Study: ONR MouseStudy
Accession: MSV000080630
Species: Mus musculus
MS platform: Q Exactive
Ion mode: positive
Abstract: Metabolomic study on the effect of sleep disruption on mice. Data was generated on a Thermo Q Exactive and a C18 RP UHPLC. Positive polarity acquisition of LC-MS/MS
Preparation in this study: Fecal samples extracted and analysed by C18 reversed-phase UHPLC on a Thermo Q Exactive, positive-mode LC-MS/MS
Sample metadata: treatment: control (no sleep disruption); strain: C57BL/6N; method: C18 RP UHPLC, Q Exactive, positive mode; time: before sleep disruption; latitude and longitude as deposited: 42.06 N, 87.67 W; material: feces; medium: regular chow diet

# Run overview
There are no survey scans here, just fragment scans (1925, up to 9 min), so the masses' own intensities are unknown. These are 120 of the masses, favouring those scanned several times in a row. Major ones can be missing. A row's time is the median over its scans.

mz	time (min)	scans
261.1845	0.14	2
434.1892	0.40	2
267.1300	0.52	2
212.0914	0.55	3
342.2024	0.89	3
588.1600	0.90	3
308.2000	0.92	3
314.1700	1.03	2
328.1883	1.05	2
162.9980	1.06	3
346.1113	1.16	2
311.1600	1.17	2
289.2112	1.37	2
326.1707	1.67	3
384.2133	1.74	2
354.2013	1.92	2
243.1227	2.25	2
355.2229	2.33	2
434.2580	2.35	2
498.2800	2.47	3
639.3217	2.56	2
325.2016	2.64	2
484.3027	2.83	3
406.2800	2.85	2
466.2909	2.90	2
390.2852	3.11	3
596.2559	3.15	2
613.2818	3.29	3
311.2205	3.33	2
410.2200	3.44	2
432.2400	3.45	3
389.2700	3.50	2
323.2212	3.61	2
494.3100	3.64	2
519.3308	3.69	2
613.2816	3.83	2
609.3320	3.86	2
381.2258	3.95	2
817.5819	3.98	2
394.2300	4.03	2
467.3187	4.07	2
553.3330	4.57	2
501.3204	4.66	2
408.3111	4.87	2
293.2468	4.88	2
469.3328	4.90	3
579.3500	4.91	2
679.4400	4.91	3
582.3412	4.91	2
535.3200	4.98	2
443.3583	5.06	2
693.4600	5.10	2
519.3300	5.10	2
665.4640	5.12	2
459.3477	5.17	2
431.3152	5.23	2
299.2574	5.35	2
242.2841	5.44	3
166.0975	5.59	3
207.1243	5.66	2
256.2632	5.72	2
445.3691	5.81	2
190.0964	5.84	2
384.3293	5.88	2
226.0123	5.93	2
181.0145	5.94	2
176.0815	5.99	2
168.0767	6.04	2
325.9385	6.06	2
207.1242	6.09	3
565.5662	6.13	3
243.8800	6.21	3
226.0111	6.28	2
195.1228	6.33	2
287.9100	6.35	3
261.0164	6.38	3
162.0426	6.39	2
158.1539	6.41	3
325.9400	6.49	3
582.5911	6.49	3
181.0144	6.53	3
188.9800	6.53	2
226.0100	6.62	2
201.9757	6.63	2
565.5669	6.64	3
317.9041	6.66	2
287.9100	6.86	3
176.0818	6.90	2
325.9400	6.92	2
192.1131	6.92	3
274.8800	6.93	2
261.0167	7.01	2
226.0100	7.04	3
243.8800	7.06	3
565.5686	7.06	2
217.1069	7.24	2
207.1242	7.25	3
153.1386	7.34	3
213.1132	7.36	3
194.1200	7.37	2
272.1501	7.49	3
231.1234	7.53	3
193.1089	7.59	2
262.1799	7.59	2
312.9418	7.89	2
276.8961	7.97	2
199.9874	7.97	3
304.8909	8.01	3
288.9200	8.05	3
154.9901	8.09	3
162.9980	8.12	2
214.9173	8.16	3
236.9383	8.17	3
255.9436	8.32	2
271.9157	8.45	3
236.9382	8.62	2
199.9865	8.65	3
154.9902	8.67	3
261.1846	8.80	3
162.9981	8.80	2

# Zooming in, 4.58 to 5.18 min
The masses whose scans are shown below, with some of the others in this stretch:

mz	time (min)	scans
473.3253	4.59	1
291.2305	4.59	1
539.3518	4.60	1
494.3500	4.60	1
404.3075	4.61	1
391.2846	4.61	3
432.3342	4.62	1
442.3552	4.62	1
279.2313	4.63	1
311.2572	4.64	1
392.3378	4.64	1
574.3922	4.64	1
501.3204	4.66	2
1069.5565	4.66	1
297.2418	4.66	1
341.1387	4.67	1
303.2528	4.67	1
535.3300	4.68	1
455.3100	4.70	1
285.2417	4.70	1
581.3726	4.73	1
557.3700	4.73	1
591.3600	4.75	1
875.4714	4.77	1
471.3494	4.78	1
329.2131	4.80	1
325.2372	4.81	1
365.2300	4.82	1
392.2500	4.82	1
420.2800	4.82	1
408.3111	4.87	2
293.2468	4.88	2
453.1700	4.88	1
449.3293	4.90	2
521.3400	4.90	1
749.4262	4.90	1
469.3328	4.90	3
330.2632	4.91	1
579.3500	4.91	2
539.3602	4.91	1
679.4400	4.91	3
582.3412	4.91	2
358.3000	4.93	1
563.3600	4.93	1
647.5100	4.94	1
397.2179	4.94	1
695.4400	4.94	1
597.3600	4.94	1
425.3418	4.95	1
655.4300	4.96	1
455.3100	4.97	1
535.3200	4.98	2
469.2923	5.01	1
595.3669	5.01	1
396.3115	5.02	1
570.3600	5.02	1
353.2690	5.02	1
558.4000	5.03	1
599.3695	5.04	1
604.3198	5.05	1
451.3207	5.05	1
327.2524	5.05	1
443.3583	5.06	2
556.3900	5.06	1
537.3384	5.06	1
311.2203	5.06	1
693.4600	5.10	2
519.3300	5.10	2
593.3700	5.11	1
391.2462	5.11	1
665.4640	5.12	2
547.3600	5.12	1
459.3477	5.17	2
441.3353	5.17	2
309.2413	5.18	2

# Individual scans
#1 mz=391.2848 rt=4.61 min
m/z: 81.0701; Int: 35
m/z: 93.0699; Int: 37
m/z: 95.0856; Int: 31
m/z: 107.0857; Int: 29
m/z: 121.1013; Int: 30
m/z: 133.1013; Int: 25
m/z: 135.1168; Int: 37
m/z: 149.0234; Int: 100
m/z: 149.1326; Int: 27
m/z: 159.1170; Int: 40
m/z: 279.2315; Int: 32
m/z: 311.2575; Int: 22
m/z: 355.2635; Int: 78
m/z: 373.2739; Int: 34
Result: The ion is C24H39O4+. A better scan would help confirm this. Confidence 0.94.
Fragment ions:
- 81.0701 = C6H9+
- 93.0699 = C7H9+
- 95.0856 = C7H11+
- 107.0857 = C8H11+
- 135.1168 = C10H15+
- 149.0234 = C8H5O3+
- 149.1326 = C11H17+
- 159.1170 = C12H15+
- 279.2315 = C18H31O2+
- 311.2575 = C19H35O3+ (C5H4O lost)
- 355.2635 = C24H35O2+ (2 H2O lost)
- 373.2739 = C24H37O3+ (H2O lost)

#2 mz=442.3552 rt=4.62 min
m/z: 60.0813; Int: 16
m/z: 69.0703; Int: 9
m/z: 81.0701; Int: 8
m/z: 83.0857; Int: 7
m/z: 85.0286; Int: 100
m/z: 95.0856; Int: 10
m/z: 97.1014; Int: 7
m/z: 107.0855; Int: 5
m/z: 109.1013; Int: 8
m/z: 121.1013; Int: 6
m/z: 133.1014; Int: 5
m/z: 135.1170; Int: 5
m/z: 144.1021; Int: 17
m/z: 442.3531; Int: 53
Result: Likely the lipid CAR 18:1;O (C25H47NO5, [M+H]+). Confidence 0.89.
Fragment ions:
- 60.0813 = C3H10N+
- 69.0703 = C5H9+
- 81.0701 = C6H9+
- 83.0857 = C6H11+
- 85.0286 = C4H5O2+
- 95.0856 = C7H11+
- 97.1014 = C7H13+
- 107.0855 = C8H11+
- 109.1013 = C8H13+
- 135.1170 = C10H15+
- 144.1021 = C7H14NO2+
- 442.3531 = C25H48NO5+ (precursor)

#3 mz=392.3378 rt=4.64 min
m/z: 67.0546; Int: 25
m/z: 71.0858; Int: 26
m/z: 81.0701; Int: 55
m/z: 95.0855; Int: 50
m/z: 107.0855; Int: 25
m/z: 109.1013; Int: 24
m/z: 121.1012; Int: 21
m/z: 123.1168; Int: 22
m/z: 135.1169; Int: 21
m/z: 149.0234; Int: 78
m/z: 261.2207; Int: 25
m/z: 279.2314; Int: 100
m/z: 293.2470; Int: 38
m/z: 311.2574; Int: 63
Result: C21H46NO5+; most likely C21H42O5 as [M+NH4]+. No structure assigned. Confidence 0.95.
Chance of each structure for C21H42O5 [M+NH4]+:
- 10,13,15-trimethoxyoctadecanoic acid, CCCC(CC(CCC(CCCCCCCCC(=O)O)OC)OC)OC, p=0.05
- 9,12,15-trimethoxyoctadecanoic acid, CCCC(CCC(CCC(CCCCCCCC(=O)O)OC)OC)OC, p=0.04
- 6,9,12-trimethoxyoctadecanoic acid, CCCCCCC(CCC(CCC(CCCCC(=O)O)OC)OC)OC, p=0.04
- 9,13,15-trimethoxyoctadecanoic acid, CCCC(CC(CCCC(CCCCCCCC(=O)O)OC)OC)OC, p=0.04
- COC(=O)CCCCCCCC(OC)C(CCCCCCCCO)OC (in silico), p=0.03
- not listed, p=0.80
Fragment ions:
- 67.0546 = C5H7+
- 71.0858 = C5H11+
- 81.0701 = C6H9+
- 95.0855 = C7H11+
- 107.0855 = C8H11+
- 109.1013 = C8H13+
- 123.1168 = C9H15+
- 135.1169 = C10H15+
- 261.2207 = C18H29O+
- 279.2314 = C18H31O2+
- 293.2470 = C19H33O2+
- 311.2574 = C19H35O3+

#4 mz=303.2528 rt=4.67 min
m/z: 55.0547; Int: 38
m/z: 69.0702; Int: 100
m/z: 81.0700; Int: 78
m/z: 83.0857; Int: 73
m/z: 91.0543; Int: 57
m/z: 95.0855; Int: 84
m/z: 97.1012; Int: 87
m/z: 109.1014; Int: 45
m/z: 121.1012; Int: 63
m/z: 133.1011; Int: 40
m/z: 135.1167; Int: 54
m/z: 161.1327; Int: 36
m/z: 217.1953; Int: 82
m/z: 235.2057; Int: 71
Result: C17H35O4+; most likely C17H34O4 as [M+H]+. No structure assigned. Confidence 1.00.
Chance of each structure for C17H34O4 [M+H]+:
- methyl 10,16-dihydroxyhexadecanoate, COC(=O)CCCCCCCCC(O)CCCCCCO, p=0.28
- methyl 9,16-dihydroxyhexadecanoate, COC(=O)CCCCCCCC(O)CCCCCCCO, p=0.14
- methyl 7,16-dihydroxyhexadecanoate, COC(=O)CCCCCC(O)CCCCCCCCCO, p=0.04
- methyl 8,16-dihydroxyhexadecanoate, COC(=O)CCCCCCC(O)CCCCCCCCO, p=0.03
- not listed, p=0.51
Fragment ions:
- 55.0547 = C4H7+
- 69.0702 = C5H9+
- 81.0700 = C6H9+
- 83.0857 = C6H11+
- 91.0543 = C7H7+
- 95.0855 = C7H11+
- 97.1012 = C7H13+
- 109.1014 = C8H13+
- 135.1167 = C10H15+
- 161.1327 = C12H17+
- 217.1953 = C16H25+
- 235.2057 = C16H27O+

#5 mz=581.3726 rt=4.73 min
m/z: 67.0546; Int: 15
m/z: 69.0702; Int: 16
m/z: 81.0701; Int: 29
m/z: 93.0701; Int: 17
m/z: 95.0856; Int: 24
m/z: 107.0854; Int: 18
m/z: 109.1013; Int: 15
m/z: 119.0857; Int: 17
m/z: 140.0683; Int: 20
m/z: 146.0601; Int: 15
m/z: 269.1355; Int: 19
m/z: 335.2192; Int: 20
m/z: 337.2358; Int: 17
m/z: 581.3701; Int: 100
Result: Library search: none. Formula: undetermined. Low-mass fragments fit 119.0857 C9H11+, 109.1013 C8H13+, 107.0854 C8H11+, 95.0856 C7H11+, 93.0701 C7H9+, 81.0701 C6H9+, 69.0702 C5H9+, 67.0546 C5H7+.

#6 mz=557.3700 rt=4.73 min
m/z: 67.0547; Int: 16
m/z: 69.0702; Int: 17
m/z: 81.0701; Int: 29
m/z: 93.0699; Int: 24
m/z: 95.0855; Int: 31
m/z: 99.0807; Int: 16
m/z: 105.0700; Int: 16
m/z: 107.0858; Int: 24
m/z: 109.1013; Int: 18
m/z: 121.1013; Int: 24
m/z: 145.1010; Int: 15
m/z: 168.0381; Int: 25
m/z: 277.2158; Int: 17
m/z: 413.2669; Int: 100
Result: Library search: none. Formula: undetermined. Low-mass fragments fit 145.1010 C11H13+, 109.1013 C8H13+, 107.0858 C8H11+, 105.0700 C8H9+, 95.0855 C7H11+, 93.0699 C7H9+, 81.0701 C6H9+, 69.0702 C5H9+, 67.0547 C5H7+.

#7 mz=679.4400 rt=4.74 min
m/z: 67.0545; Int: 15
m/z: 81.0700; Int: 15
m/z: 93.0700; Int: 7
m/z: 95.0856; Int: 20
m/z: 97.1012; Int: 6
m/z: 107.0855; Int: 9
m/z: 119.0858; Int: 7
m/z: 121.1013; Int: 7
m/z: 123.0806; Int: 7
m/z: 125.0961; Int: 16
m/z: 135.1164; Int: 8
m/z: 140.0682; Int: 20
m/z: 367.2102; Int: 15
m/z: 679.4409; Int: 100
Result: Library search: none. Formula: undetermined. Low-mass fragments fit 135.1164 C10H15+, 119.0858 C9H11+, 107.0855 C8H11+, 97.1012 C7H13+, 95.0856 C7H11+, 93.0700 C7H9+, 81.0700 C6H9+, 67.0545 C5H7+.

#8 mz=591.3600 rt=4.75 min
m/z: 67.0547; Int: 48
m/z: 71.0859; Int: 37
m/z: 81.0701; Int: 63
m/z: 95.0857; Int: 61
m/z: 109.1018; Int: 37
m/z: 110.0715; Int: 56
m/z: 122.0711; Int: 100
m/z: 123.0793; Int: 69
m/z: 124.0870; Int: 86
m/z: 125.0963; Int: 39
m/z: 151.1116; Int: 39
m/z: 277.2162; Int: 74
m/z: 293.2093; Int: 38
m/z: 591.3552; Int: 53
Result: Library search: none. Formula: undetermined. Low-mass fragments fit 109.1018 C8H13+, 95.0857 C7H11+, 81.0701 C6H9+, 71.0859 C5H11+, 67.0547 C5H7+.

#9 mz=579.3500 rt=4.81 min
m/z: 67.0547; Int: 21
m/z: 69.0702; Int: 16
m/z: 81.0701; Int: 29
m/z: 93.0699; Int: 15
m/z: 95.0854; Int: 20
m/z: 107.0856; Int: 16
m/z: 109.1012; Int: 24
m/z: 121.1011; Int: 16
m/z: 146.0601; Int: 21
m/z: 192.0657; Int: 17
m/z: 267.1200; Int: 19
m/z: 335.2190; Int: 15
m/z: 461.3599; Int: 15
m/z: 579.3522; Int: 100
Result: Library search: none. Formula: undetermined. Low-mass fragments fit 109.1012 C8H13+, 107.0856 C8H11+, 95.0854 C7H11+, 93.0699 C7H9+, 81.0701 C6H9+, 69.0702 C5H9+, 67.0547 C5H7+.

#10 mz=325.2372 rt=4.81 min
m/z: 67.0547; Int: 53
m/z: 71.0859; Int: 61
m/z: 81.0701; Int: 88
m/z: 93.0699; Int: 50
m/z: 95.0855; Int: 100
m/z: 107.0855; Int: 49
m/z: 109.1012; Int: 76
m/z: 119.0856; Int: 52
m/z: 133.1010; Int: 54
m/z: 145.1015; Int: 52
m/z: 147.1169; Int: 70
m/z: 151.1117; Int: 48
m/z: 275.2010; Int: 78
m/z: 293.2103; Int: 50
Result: The ion is C19H33O4+. Confidence 1.00.
Fragment ions:
- 67.0547 = C5H7+
- 71.0859 = C5H11+
- 81.0701 = C6H9+
- 93.0699 = C7H9+
- 95.0855 = C7H11+
- 107.0855 = C8H11+
- 109.1012 = C8H13+
- 119.0856 = C9H11+
- 145.1015 = C11H13+
- 147.1169 = C11H15+
- 151.1117 = C10H15O+
- 275.2010 = C18H27O2+
- 293.2103 = C18H29O3+ (CH4O lost)

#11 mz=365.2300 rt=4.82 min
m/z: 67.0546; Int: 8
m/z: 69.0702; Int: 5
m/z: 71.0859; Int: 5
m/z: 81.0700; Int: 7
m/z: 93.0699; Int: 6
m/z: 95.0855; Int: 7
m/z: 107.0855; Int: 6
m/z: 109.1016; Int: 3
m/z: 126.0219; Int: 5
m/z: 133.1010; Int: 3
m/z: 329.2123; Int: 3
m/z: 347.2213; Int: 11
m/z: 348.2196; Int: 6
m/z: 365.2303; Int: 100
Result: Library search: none. Formula: undetermined. Precursor loses H2O to 347.2213. Low-mass fragments fit 109.1016 C8H13+, 107.0855 C8H11+, 95.0855 C7H11+, 93.0699 C7H9+, 81.0700 C6H9+, 71.0859 C5H11+, 69.0702 C5H9+, 67.0546 C5H7+.

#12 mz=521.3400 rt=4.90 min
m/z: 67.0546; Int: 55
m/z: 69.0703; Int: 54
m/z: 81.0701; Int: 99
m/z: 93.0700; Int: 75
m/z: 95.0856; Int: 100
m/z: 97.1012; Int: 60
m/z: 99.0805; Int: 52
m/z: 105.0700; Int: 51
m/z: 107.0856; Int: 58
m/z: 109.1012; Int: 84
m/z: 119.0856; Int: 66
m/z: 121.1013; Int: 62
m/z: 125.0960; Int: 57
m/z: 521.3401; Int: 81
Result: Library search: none. Tentative formulas, best first: C29H49N2O4S+, score 0.20. Low-mass fragments fit 119.0856 C9H11+, 109.1012 C8H13+, 107.0856 C8H11+, 105.0700 C8H9+, 97.1012 C7H13+, 95.0856 C7H11+, 93.0700 C7H9+, 81.0701 C6H9+, 69.0703 C5H9+, 67.0546 C5H7+.

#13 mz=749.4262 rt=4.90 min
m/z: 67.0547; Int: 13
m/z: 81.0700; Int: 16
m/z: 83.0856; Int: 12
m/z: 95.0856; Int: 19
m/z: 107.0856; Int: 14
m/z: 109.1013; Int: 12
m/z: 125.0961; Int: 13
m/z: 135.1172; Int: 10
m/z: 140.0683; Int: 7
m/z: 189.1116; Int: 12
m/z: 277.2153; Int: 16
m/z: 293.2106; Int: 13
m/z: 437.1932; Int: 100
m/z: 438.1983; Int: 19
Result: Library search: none. Formula: undetermined. Low-mass fragments fit 135.1172 C10H15+, 109.1013 C8H13+, 107.0856 C8H11+, 95.0856 C7H11+, 83.0856 C6H11+, 81.0700 C6H9+, 67.0547 C5H7+.

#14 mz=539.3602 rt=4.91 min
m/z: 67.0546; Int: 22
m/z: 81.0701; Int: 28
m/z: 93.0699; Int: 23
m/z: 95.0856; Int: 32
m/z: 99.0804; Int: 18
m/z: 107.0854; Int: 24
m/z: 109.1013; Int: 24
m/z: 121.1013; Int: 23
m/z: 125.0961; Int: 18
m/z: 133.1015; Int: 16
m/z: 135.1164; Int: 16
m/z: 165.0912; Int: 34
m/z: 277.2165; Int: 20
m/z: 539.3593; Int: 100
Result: Tentative composition C30H51O8+. Another ion of the same compound would help confirm this. Confidence 0.55.
Fragment ions:
- 67.0546 = C5H7+
- 81.0701 = C6H9+
- 93.0699 = C7H9+
- 95.0856 = C7H11+
- 99.0804 = C6H11O+
- 107.0854 = C8H11+
- 109.1013 = C8H13+
- 125.0961 = C8H13O+
- 135.1164 = C10H15+
- 165.0912 = C10H13O2+
- 277.2165 = C18H29O2+
- 539.3593 = C30H51O8+ (precursor)

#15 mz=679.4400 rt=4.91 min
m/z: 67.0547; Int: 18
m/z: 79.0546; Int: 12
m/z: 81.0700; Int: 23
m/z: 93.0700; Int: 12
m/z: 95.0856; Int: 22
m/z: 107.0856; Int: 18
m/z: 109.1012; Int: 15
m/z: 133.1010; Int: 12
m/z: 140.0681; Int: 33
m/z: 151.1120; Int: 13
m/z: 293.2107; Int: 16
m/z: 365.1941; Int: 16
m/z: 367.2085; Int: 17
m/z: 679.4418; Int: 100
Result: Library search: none. Formula: undetermined. Low-mass fragments fit 109.1012 C8H13+, 107.0856 C8H11+, 95.0856 C7H11+, 93.0700 C7H9+, 81.0700 C6H9+, 79.0546 C6H7+, 67.0547 C5H7+.

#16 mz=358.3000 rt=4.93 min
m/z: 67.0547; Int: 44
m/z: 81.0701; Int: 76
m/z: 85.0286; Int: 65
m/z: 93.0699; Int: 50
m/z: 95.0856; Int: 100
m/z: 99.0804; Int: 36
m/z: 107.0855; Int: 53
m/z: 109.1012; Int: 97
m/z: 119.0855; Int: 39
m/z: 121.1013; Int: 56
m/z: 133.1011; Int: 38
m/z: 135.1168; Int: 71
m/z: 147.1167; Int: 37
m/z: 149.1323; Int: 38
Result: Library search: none. Formula: undetermined. Low-mass fragments fit 149.1323 C11H17+, 147.1167 C11H15+, 135.1168 C10H15+, 119.0855 C9H11+, 109.1012 C8H13+, 107.0855 C8H11+, 95.0856 C7H11+, 93.0699 C7H9+, 85.0286 C4H5O2+, 81.0701 C6H9+, 67.0547 C5H7+.

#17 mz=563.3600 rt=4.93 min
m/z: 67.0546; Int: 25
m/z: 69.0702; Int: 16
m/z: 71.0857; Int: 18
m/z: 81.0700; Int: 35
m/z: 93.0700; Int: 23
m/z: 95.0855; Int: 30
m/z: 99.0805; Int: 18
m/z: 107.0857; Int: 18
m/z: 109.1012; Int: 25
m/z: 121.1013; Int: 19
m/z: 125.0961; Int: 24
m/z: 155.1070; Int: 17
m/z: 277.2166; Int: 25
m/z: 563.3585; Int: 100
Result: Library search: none. Tentative formulas, best first: C32H51O8+, score 0.50. If C32H51O8+: assigned ions: 277.2166 C18H29O2+, 155.1070 C9H15O2+, 125.0961 C8H13O+, 109.1012 C8H13+, 107.0857 C8H11+, 99.0805 C6H11O+, 95.0855 C7H11+, 93.0700 C7H9+, 81.0700 C6H9+, 71.0857 C5H11+, 69.0702 C5H9+, 67.0546 C5H7+.

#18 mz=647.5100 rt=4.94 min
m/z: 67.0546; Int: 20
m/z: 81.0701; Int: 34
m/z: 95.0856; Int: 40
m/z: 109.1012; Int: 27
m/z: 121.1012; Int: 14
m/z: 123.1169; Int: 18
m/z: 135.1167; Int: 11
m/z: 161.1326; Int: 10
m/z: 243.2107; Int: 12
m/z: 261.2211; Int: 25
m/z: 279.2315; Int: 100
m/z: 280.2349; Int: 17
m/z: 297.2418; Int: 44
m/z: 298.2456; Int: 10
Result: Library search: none. Tentative formulas, best first: C36H71O9+, score 0.54. If right, neutral C36H70O9, [M+H]+. If C36H71O9+: assigned product ions: 297.2418 C18H33O3+, 279.2315 C18H31O2+, 261.2211 C18H29O+, 243.2107 C18H27+, 161.1326 C12H17+, 135.1167 C10H15+, 123.1169 C9H15+, 109.1012 C8H13+, 95.0856 C7H11+, 81.0701 C6H9+, 67.0546 C5H7+.

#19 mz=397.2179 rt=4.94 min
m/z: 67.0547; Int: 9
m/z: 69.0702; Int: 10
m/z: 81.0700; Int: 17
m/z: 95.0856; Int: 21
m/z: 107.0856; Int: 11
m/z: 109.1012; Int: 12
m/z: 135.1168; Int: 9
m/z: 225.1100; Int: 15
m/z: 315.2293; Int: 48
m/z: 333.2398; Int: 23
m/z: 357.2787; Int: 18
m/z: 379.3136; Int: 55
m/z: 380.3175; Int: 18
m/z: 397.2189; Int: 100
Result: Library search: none. Formula: undetermined. Low-mass fragments fit 135.1168 C10H15+, 109.1012 C8H13+, 107.0856 C8H11+, 95.0856 C7H11+, 81.0700 C6H9+, 69.0702 C5H9+, 67.0547 C5H7+.

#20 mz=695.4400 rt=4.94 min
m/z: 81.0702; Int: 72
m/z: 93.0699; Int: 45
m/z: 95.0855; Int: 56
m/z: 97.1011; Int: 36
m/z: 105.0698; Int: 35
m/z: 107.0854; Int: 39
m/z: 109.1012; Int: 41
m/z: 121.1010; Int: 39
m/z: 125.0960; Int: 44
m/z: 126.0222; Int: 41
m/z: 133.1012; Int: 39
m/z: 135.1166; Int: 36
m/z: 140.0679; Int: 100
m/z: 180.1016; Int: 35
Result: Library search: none. Formula: undetermined. Low-mass fragments fit 135.1166 C10H15+, 109.1012 C8H13+, 107.0854 C8H11+, 105.0698 C8H9+, 97.1011 C7H13+, 95.0855 C7H11+, 93.0699 C7H9+, 81.0702 C6H9+.

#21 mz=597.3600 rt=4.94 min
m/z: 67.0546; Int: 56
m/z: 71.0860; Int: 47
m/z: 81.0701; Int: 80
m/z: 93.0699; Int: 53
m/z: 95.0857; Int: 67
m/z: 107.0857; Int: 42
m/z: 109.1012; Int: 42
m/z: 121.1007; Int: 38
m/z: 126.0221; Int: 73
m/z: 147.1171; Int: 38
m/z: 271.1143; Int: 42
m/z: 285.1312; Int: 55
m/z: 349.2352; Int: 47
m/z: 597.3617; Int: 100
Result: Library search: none. Formula: undetermined. Low-mass fragments fit 147.1171 C11H15+, 109.1012 C8H13+, 107.0857 C8H11+, 95.0857 C7H11+, 93.0699 C7H9+, 81.0701 C6H9+, 71.0860 C5H11+, 67.0546 C5H7+.

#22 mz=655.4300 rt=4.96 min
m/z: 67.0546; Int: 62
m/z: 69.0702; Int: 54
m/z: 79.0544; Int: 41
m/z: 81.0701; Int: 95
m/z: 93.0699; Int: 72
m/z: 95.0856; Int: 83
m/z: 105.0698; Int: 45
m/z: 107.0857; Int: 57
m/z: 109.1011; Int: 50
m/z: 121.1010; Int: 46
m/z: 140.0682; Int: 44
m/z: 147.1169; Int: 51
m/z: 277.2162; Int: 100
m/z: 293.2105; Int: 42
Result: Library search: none. Formula: undetermined. Low-mass fragments fit 147.1169 C11H15+, 109.1011 C8H13+, 107.0857 C8H11+, 105.0698 C8H9+, 95.0856 C7H11+, 93.0699 C7H9+, 81.0701 C6H9+, 79.0544 C6H7+, 69.0702 C5H9+, 67.0546 C5H7+.

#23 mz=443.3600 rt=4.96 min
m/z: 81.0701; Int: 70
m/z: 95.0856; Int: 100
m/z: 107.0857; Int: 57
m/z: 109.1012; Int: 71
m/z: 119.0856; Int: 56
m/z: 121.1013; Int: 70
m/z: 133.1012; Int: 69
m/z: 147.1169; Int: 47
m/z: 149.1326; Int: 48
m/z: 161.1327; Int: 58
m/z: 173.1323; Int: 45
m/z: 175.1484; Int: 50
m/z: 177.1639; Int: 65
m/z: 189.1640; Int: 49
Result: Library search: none. Tentative formulas, best first: C23H47N4O4+, score 0.74. If right, neutral C23H46N4O4, [M+H]+. If C23H47N4O4+: fragments: 189.1640 C14H21+, 177.1639 C13H21+, 175.1484 C13H19+, 173.1323 C13H17+, 161.1327 C12H17+, 149.1326 C11H17+, 147.1169 C11H15+, 119.0856 C9H11+, 109.1012 C8H13+, 107.0857 C8H11+, 95.0856 C7H11+, 81.0701 C6H9+.

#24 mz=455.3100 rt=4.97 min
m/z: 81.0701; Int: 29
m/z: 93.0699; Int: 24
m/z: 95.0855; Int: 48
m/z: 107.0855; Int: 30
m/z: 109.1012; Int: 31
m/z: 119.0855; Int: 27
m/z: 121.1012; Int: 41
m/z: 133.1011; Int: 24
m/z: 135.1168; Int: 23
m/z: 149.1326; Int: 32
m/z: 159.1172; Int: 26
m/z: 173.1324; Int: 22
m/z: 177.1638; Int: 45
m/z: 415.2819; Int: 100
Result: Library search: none. Tentative formulas, best first: C24H43N2O6+, score 0.56. If right, neutral C24H42N2O6, [M+H]+. If C24H43N2O6+: assigned product ions: 415.2819 C21H39N2O6+, 177.1638 C13H21+, 173.1324 C13H17+, 159.1172 C12H15+, 149.1326 C11H17+, 135.1168 C10H15+, 119.0855 C9H11+, 109.1012 C8H13+, 107.0855 C8H11+, 95.0855 C7H11+, 93.0699 C7H9+, 81.0701 C6H9+.

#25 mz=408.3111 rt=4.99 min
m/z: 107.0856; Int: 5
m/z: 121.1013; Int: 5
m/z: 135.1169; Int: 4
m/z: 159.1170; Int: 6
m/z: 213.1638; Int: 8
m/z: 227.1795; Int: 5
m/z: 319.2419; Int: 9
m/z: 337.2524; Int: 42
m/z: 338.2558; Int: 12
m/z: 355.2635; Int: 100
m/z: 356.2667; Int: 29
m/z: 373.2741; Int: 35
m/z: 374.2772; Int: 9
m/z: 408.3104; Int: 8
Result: Tentatively 7alpha-hydroxy-3-oxo-5beta-cholan-24-oate, CC(CCC(=O)O)C1CCC2C3C(O)CC4CC(=O)CCC4(C)C3CCC12C or a related isomer (C24H38O4, [M+NH4]+). Confidence 0.68.
Chance of each structure for C24H38O4 [M+NH4]+:
- 7alpha-hydroxy-3-oxo-5beta-cholan-24-oate, CC(CCC(=O)O)C1CCC2C3C(O)CC4CC(=O)CCC4(C)C3CCC12C, p=0.41
- 12alpha-hydroxy-3-oxo-5beta-cholan-24-oate, CC(CCC(=O)O)C1CCC2C3CCC4CC(=O)CCC4(C)C3CC(O)C12C, p=0.24
- 3beta-Hydroxy-11-oxo-5beta-cholan-24-oic Acid, CC(CCC(=O)O)C1CCC2C3CCC4CC(O)CCC4(C)C3C(=O)CC12C, p=0.06
- CC(CCC(=O)O)C1CCC2C3CC(=O)C4CC(O)CCC4(C)C3CCC12C, p=0.05
- not listed, p=0.24
Fragment ions:
- 107.0856 = C8H11+
- 135.1169 = C10H15+
- 159.1170 = C12H15+
- 213.1638 = C16H21+
- 319.2419 = C24H31+
- 337.2524 = C24H33O+
- 355.2635 = C24H35O2+ (2 H2O + NH3 lost)
- 373.2741 = C24H37O3+ (H2O + NH3 lost)
- 408.3104 = C24H42NO4+ (precursor)

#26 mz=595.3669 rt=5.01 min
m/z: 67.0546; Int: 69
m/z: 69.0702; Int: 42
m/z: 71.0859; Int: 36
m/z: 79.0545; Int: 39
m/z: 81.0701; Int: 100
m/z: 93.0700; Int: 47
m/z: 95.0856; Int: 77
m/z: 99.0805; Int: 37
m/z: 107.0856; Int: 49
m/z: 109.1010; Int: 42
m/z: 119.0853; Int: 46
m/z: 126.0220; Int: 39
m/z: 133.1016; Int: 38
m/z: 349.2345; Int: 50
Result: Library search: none. Formula: undetermined. Low-mass fragments fit 119.0853 C9H11+, 109.1010 C8H13+, 107.0856 C8H11+, 95.0856 C7H11+, 93.0700 C7H9+, 81.0701 C6H9+, 79.0545 C6H7+, 71.0859 C5H11+, 69.0702 C5H9+, 67.0546 C5H7+.

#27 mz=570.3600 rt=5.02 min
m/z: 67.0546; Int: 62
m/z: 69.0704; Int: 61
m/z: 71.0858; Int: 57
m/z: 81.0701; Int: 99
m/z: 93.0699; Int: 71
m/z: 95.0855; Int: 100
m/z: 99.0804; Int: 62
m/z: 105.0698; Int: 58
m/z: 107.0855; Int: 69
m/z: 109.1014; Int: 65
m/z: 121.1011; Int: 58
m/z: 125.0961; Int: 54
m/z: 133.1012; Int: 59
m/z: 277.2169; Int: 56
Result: Level 3: related to the [M+NH4]+ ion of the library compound, C=C(C)C(O)CCC(C)(O)C1(O)CCC2(C)C1C(OC(C)=O)CC1C3(C)CCC(OC(=O)CC(=O)O)C(C)(C)C3CCC12C, with -C5H8 (-68.0626 Da). (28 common, 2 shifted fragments) Ion C30H52NO9+, neutral C30H48O9. The scaffold is a hypothesis.
Fragment ions:
- 67.0546 = C5H7+
- 69.0704 = C5H9+
- 81.0701 = C6H9+
- 93.0699 = C7H9+
- 95.0855 = C7H11+
- 105.0698 = C8H9+
- 107.0855 = C8H11+
- 109.1014 = C8H13+
- 125.0961 = C8H13O+

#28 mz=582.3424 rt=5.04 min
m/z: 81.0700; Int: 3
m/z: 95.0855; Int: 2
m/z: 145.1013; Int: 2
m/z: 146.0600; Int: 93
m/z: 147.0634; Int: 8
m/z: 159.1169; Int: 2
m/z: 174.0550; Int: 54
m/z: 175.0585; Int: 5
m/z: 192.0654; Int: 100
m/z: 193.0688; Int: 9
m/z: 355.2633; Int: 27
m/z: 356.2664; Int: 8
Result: C34H48NO7+; most likely C34H47NO7 as [M+H]+. No structure assigned. A better scan would help confirm this. Confidence 0.90.
Chance of each structure for C34H47NO7 [M+H]+:
- CC(CCC(=O)O)C1CCC2C3C(O)CC4CC(OC(=O)CC5C(=O)Nc6ccccc65)CCC4(C)C3CC(O)C12C (in silico), p=0.13
- not listed, p=0.87
Fragment ions:
- 146.0600 = C9H8NO+
- 174.0550 = C10H8NO2+
- 192.0654 = C10H10NO3+
- 355.2633 = C24H35O2+

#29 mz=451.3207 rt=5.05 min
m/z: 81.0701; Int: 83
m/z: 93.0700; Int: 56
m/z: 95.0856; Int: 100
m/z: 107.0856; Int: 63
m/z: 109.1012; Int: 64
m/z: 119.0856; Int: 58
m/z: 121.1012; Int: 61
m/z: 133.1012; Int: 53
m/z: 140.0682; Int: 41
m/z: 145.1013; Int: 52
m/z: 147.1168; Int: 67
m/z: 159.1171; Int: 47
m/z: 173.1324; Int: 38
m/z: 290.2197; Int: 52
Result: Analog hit: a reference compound | CC1(C(=O)O)CCC2(C)CCC3(C)C(=C2C1)CC(=O)C1C2(C)CCC(=O)C(C)(C)C2CCC13C | [M+H]+ | delta -18.0106 | -H2O. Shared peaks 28, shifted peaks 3. Ion formula C30H43O3+. The formula is firmer than the structure.
Fragment ions:
- 81.0701 = C6H9+
- 93.0700 = C7H9+
- 95.0856 = C7H11+
- 107.0856 = C8H11+
- 109.1012 = C8H13+
- 119.0856 = C9H11+
- 145.1013 = C11H13+
- 147.1168 = C11H15+
- 159.1171 = C12H15+
- 173.1324 = C13H17+

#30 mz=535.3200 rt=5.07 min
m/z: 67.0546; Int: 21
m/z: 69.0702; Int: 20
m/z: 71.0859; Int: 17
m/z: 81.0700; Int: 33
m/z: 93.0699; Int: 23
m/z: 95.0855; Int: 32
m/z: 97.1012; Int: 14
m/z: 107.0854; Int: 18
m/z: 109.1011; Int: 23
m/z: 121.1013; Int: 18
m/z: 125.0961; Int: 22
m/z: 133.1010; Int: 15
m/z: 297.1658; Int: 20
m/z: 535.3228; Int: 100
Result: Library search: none. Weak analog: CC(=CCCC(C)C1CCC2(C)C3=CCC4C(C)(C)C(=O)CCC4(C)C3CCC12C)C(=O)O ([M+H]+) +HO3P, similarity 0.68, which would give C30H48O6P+. Tentative formulas, best first: C37H43O3+, score 0.43; C25H47N2O10+, score 0.24. Low-mass fragments fit 109.1011 C8H13+, 107.0854 C8H11+, 97.1012 C7H13+, 95.0855 C7H11+, 93.0699 C7H9+, 81.0700 C6H9+, 71.0859 C5H11+, 69.0702 C5H9+, 67.0546 C5H7+.

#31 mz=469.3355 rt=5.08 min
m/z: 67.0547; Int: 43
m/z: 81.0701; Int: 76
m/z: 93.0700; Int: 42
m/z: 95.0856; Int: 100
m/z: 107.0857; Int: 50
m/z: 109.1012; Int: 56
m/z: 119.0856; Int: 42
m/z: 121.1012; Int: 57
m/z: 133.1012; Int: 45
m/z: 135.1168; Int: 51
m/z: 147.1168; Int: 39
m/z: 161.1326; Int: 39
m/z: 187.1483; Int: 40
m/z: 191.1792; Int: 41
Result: C30H45O4+; most likely C30H44O4 as [M+H]+. No structure assigned. Confidence 0.79.
Fragment ions:
- 67.0547 = C5H7+
- 81.0701 = C6H9+
- 93.0700 = C7H9+
- 95.0856 = C7H11+
- 107.0857 = C8H11+
- 109.1012 = C8H13+
- 119.0856 = C9H11+
- 135.1168 = C10H15+
- 147.1168 = C11H15+
- 161.1326 = C12H17+
- 187.1483 = C14H19+
- 191.1792 = C14H23+

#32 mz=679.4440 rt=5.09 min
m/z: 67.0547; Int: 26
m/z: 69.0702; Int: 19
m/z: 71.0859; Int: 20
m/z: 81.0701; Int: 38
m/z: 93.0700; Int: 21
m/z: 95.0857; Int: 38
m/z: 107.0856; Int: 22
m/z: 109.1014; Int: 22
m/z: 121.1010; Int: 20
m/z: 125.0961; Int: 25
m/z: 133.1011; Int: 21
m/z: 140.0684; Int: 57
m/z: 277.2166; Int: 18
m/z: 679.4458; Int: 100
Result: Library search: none. Formula: undetermined. Low-mass fragments fit 109.1014 C8H13+, 107.0856 C8H11+, 95.0857 C7H11+, 93.0700 C7H9+, 81.0701 C6H9+, 71.0859 C5H11+, 69.0702 C5H9+, 67.0547 C5H7+.

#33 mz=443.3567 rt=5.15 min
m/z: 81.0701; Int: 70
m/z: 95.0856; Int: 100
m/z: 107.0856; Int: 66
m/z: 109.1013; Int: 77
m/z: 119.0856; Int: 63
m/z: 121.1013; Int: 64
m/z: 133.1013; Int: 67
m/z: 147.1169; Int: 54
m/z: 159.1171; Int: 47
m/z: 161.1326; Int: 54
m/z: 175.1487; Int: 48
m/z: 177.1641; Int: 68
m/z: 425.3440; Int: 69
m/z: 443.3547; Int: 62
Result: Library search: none. Tentative formulas, best first: C26H51O3S+, score 0.21. Low-mass fragments fit 161.1326 C12H17+, 159.1171 C12H15+, 147.1169 C11H15+, 119.0856 C9H11+, 109.1013 C8H13+, 107.0856 C8H11+, 95.0856 C7H11+, 81.0701 C6H9+.

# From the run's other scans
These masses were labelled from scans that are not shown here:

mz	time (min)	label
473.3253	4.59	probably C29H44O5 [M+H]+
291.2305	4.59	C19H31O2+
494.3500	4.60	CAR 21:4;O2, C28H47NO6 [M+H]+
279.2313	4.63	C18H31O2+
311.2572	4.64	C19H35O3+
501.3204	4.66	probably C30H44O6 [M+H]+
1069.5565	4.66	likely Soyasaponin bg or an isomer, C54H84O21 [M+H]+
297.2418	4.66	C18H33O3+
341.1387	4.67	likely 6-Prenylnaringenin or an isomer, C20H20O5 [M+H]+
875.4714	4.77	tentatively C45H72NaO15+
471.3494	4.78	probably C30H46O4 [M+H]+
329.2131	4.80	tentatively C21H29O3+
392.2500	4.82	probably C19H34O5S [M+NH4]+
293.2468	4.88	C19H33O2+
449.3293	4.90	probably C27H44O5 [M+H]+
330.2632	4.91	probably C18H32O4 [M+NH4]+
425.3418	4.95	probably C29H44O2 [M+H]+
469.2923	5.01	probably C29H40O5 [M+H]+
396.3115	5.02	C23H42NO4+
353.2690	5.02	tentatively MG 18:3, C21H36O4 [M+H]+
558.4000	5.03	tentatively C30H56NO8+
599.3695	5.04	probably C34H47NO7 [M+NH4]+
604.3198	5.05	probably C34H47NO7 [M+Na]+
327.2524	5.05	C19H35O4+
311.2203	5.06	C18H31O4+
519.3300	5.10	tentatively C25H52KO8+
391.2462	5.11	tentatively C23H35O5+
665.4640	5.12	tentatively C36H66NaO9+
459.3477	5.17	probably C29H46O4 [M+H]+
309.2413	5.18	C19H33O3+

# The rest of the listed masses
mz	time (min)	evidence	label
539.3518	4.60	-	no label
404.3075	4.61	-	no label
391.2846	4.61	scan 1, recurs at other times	probably C24H39O4+ (perhaps background, or a peak's tail)
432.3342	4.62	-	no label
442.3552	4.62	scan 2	likely CAR 18:1;O, C25H47NO5 [M+H]+
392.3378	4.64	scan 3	probably C21H42O5 [M+NH4]+
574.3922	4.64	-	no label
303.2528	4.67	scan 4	probably C17H34O4 [M+H]+
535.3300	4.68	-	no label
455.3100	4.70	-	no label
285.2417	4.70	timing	probably [M+H-H2O]+ of the molecule that gives 303.2528 (C17H34O4)
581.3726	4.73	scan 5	no label
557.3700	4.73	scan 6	no label
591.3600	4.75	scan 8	no label
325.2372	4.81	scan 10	C19H33O4+
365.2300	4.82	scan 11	no label
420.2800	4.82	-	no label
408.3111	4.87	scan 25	tentatively 7alpha-hydroxy-3-oxo-5beta-cholan-24-oate or an isomer, C24H38O4 [M+NH4]+
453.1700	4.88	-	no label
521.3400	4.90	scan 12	no label
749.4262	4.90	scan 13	no label
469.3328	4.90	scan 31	probably C30H44O4 [M+H]+
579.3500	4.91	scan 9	no label
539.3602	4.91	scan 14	tentatively C30H51O8+
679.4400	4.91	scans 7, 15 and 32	no label
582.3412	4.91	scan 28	probably C34H47NO7 [M+H]+
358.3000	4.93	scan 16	no label
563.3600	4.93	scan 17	no label
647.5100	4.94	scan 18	no label
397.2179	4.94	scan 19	no label
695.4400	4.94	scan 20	no label
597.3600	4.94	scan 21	no label
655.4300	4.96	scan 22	no label
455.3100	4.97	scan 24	no label
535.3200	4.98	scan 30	no label
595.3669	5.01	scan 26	no label
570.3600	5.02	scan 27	probably C30H48O9 [M+NH4]+
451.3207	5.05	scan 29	C30H43O3+
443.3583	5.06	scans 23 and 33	no label
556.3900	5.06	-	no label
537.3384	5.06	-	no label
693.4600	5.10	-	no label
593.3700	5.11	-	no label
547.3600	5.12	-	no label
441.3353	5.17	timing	probably [M+H-H2O]+ of the molecule that gives 459.3477 (C29H46O4)

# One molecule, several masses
- At 4.67 min, 2 masses probably come from one molecule, C17H34O4: 303.2528 [M+H]+ and 285.2417 [M+H-H2O]+.
- At 5.17 min, 2 masses probably come from one molecule, C29H46O4: 459.3477 [M+H]+ and 441.3353 [M+H-H2O]+.